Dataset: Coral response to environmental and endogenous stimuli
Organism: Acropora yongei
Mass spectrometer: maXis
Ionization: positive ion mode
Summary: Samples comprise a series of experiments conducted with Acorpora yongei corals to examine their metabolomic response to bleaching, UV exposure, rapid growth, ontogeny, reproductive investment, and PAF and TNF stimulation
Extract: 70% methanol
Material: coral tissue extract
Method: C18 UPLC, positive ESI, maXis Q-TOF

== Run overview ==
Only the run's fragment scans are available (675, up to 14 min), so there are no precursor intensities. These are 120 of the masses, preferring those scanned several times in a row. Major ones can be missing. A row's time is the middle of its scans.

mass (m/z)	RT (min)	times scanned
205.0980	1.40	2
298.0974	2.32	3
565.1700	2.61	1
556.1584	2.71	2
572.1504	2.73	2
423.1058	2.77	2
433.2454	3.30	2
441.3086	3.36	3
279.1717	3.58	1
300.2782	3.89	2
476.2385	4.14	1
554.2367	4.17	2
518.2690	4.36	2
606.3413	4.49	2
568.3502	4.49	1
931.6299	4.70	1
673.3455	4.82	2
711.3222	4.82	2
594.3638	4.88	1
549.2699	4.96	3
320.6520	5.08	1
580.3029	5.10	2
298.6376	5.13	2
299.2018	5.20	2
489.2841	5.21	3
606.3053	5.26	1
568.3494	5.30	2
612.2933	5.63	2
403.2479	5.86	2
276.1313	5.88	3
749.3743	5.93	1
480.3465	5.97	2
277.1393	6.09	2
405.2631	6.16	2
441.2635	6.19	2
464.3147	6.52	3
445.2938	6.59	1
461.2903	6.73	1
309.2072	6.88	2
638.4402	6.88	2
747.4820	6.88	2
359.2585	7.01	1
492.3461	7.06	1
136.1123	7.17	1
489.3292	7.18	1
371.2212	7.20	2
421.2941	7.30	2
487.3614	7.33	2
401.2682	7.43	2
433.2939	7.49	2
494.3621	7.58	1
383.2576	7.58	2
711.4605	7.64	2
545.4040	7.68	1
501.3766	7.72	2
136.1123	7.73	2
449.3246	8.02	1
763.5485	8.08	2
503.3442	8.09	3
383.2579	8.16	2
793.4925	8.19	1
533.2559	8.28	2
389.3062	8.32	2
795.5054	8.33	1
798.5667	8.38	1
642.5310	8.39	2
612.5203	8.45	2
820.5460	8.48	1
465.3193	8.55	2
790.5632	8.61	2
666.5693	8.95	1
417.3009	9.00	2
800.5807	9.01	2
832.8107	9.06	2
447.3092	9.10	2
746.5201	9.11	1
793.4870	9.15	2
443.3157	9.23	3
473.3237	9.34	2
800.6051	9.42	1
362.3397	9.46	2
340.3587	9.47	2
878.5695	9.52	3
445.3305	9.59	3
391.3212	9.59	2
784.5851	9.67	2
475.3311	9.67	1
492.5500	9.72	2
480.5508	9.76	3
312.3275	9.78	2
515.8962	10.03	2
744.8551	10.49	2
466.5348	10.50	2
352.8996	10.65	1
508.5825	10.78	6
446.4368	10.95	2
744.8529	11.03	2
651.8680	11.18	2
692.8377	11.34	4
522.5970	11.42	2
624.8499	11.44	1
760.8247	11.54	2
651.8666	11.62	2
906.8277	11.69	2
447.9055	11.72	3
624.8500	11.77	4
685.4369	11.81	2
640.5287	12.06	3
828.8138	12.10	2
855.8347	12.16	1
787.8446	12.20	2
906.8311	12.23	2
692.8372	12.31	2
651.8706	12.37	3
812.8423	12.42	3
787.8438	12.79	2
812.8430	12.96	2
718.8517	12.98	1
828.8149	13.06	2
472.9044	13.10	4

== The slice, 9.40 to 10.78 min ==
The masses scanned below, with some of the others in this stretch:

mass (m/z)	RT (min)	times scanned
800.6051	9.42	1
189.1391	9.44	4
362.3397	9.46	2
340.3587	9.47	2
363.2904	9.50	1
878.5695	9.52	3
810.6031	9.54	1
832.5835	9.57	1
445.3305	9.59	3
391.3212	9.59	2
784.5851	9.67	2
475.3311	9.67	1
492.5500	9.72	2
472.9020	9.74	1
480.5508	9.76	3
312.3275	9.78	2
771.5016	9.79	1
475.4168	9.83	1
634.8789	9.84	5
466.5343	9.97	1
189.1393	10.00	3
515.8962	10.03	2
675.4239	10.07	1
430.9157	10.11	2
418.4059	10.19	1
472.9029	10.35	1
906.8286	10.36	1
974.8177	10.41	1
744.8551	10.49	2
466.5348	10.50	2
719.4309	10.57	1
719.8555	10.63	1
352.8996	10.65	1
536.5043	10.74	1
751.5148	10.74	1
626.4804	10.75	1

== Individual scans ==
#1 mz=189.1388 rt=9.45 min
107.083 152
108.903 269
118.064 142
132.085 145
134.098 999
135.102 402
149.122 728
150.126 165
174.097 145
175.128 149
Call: The ion is C12H17N2+. Much of the strong signal is not assigned to this ion.

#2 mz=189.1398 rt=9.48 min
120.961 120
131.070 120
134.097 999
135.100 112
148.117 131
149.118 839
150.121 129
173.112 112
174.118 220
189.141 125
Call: The ion is C12H17N2+. This scan alone may not settle the call. (p = 0.97).
Fragment ions:
134.097 = C9H12N+ (C3H5N lost)

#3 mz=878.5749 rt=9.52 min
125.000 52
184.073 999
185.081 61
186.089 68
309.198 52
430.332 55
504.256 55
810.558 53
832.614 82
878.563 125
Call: Ion formula probably C52H81NO8P+. (p = 0.75). Class: Glycerophospholipids.
Fragment ions:
125.000 = C2H6O4P+
184.073 = C5H15NO4P+
185.081 = C9H13O4+
430.332 = C27H44NO3+
878.563 = C52H81NO8P+ (precursor)

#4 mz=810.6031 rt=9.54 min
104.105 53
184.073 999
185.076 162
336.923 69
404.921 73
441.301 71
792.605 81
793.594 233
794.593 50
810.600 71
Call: Probably PC 38:4, C46H84NO8P, as [M+H]+. (p = 0.75).
Fragment ions:
184.073 = C5H15NO4P+
810.600 = C46H85NO8P+ (precursor)

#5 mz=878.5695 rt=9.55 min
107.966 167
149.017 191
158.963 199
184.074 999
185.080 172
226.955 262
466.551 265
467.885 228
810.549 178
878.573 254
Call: A weak lead: PC 44:11;O, C52H82NO9P, [M+H-H2O]+.

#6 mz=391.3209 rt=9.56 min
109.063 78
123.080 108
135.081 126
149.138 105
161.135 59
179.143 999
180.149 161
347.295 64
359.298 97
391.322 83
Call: Ion formula probably C25H43O3+. (p = 0.59).
Fragment ions:
123.080 = C8H11O+
135.081 = C9H11O+
179.143 = C12H19O+
347.295 = C23H39O2+ (C2H4O lost)
359.298 = C24H39O2+ (CH4O lost)
391.322 = C25H43O3+ (precursor)

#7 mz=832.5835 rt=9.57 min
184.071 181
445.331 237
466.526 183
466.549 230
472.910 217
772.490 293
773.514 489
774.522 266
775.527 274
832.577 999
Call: Elutes with scan 4, and together they fit one molecule, C46H84NO8P, as [M+H]+ there and [M+Na]+ here. So this ion is probably C46H84NNaO8P+.

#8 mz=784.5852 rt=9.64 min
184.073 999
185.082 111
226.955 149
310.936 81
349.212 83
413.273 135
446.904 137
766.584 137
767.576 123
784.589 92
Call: Ion C44H83NO8P+, likely [M+H]+ of C44H82NO8P; structure open. (p = 0.75). Class: Glycerophospholipids.
Fragment ions:
185.082 = C9H13O4+
784.589 = C44H83NO8P+ (precursor)

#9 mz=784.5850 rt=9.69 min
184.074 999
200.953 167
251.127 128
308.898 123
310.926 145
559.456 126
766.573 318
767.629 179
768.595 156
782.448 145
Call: Ion formula probably C44H83NO8P+. (p = 0.65).
Fragment ions:
251.127 = C14H19O4+
766.573 = C44H81NO7P+ (H2O lost)

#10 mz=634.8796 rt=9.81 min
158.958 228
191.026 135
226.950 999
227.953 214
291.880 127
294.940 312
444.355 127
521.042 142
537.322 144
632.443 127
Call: Reads as salt cluster ion. This scan alone may not settle the call. (p = 0.76)

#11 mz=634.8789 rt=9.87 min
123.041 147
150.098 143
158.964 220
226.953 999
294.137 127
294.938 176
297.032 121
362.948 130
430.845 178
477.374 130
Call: Reads as salt cluster ion. This scan alone may not settle the call. (p = 0.78)

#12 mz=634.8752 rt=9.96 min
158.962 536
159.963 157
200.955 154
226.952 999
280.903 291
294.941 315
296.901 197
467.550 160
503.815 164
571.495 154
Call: Reads as salt cluster ion. This scan alone may not settle the call. (p = 0.78)

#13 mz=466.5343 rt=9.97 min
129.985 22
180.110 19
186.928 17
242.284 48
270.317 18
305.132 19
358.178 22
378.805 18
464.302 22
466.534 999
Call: Ion formula probably C32H68N+.

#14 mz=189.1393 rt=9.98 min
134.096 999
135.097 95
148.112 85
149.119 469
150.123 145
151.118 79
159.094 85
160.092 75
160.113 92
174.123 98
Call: The ion is C12H17N2+. This scan alone may not settle the call. (p = 0.97).
Fragment ions:
134.096 = C9H12N+ (C3H5N lost)
148.112 = C10H14N+ (C2H3N lost)
160.113 = C11H14N+ (CH3N lost)

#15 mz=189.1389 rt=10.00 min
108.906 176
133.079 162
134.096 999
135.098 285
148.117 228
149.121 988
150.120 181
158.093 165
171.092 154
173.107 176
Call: Ion C12H17N2+, likely [M+H]+ of C12H16N2; structure open. This scan alone may not settle the call. (p = 0.83).
Structure candidates for C12H16N2 [M+H]+, most likely first:
27% 2-(N,2,4,6-tetramethylanilino)acetonitrile, Cc1cc(C)c(N(C)CC#N)c(C)c1
73% something else
Fragment ions:
134.096 = C9H12N+ (C3H5N lost)
173.107 = C11H13N2+ (CH4 lost)

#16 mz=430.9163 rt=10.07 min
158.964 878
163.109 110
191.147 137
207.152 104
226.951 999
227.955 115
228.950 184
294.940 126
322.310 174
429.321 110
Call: Reads as salt cluster ion. This scan alone may not settle the call. (p = 0.69)

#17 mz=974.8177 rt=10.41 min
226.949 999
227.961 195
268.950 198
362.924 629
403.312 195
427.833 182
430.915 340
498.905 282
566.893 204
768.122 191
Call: Ion formula probably C63H108NO6+. Much of the strong signal is not assigned to this ion.

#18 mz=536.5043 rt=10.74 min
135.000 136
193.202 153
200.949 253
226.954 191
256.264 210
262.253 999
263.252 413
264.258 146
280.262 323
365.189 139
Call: Ion formula probably C34H66NO3+. Much of the strong signal is not assigned to this ion.

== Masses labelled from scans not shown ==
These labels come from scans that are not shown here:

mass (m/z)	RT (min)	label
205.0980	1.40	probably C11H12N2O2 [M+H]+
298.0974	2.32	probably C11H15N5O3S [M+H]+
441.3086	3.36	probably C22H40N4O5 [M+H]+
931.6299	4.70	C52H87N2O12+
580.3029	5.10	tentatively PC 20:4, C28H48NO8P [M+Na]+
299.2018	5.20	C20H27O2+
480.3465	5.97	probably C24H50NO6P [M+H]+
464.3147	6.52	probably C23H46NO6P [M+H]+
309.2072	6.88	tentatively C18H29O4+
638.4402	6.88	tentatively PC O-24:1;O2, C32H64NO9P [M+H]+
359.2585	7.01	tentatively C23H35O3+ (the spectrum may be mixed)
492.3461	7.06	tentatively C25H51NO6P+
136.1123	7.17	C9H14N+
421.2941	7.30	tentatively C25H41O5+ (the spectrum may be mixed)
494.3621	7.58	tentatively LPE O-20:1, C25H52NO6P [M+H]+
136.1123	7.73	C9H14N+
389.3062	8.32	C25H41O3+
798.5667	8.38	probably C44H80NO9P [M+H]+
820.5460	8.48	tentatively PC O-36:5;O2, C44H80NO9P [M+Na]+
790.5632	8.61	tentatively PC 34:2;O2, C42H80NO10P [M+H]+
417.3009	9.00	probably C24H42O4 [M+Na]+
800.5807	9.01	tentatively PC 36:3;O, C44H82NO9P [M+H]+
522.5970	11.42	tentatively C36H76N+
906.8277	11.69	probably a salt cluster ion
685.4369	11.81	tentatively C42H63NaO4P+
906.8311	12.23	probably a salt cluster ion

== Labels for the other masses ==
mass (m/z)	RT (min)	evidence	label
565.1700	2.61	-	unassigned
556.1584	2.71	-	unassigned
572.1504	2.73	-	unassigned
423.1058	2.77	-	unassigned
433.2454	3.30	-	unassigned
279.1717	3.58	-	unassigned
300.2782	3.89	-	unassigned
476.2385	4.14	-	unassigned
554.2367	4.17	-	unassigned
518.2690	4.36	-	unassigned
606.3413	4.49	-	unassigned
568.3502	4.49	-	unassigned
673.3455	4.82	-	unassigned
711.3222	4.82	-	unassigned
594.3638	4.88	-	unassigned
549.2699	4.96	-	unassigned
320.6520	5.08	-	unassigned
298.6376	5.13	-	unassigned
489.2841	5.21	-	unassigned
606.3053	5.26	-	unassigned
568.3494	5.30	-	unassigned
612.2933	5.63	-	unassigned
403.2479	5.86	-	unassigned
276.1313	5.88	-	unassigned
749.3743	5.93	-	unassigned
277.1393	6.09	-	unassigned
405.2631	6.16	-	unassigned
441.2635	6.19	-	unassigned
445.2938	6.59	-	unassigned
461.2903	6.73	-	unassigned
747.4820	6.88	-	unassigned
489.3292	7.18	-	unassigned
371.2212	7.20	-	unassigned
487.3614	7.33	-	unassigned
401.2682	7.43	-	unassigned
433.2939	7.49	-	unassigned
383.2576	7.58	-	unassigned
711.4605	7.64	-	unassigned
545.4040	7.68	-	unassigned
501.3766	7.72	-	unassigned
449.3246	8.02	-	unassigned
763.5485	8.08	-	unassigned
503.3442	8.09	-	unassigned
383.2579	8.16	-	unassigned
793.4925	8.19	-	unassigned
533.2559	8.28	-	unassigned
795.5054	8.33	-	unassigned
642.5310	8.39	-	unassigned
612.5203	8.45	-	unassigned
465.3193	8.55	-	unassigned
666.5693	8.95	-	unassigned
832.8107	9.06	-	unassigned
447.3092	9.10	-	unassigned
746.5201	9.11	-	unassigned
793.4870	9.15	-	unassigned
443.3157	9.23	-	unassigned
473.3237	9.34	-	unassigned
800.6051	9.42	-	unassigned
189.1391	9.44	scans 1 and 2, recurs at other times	probably C12H17N2+ (the spectrum may be mixed) (perhaps background, or a peak's tail)
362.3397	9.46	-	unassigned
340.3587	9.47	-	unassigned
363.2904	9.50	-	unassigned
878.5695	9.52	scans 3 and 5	tentatively PC 44:11;O, C52H82NO9P [M+H-H2O]+
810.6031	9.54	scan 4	likely PC 38:4, C46H84NO8P [M+H]+
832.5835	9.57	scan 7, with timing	probably [M+Na]+ of the molecule that gives 810.6031 (likely PC 38:4)
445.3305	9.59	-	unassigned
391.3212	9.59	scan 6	tentatively C25H43O3+
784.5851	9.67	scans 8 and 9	probably C44H82NO8P [M+H]+
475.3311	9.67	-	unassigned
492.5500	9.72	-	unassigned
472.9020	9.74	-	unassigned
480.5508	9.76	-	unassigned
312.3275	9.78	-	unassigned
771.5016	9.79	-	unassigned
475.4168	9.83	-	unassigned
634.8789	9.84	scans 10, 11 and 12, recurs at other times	probably a salt cluster ion (perhaps background, or a peak's tail)
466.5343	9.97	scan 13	tentatively C32H68N+
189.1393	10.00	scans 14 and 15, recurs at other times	probably C12H16N2 [M+H]+ (perhaps background, or a peak's tail)
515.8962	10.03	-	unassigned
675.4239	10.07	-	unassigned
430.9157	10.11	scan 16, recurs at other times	probably a salt cluster ion (perhaps background, or a peak's tail)
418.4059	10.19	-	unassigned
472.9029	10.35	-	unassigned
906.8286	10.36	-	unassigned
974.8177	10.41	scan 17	tentatively C63H108NO6+ (the spectrum may be mixed)
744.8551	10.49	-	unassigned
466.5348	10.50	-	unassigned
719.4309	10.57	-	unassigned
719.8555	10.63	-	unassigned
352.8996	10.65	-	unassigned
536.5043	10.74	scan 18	tentatively C34H66NO3+ (the spectrum may be mixed)
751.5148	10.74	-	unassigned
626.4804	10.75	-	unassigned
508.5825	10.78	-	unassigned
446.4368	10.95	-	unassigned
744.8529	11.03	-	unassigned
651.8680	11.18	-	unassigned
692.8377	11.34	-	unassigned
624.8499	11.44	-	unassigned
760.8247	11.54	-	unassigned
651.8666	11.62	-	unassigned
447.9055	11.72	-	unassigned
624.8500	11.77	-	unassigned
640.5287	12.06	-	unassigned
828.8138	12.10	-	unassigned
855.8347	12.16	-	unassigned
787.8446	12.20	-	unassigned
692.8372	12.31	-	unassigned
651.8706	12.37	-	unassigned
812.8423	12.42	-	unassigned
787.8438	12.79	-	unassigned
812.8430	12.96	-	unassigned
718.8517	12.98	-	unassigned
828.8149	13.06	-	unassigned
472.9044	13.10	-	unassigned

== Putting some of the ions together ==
- At 9.54 min, 2 masses probably come from one molecule, likely PC 38:4 (C46H84NO8P): 810.6031 [M+H]+ and 832.5835 [M+Na]+.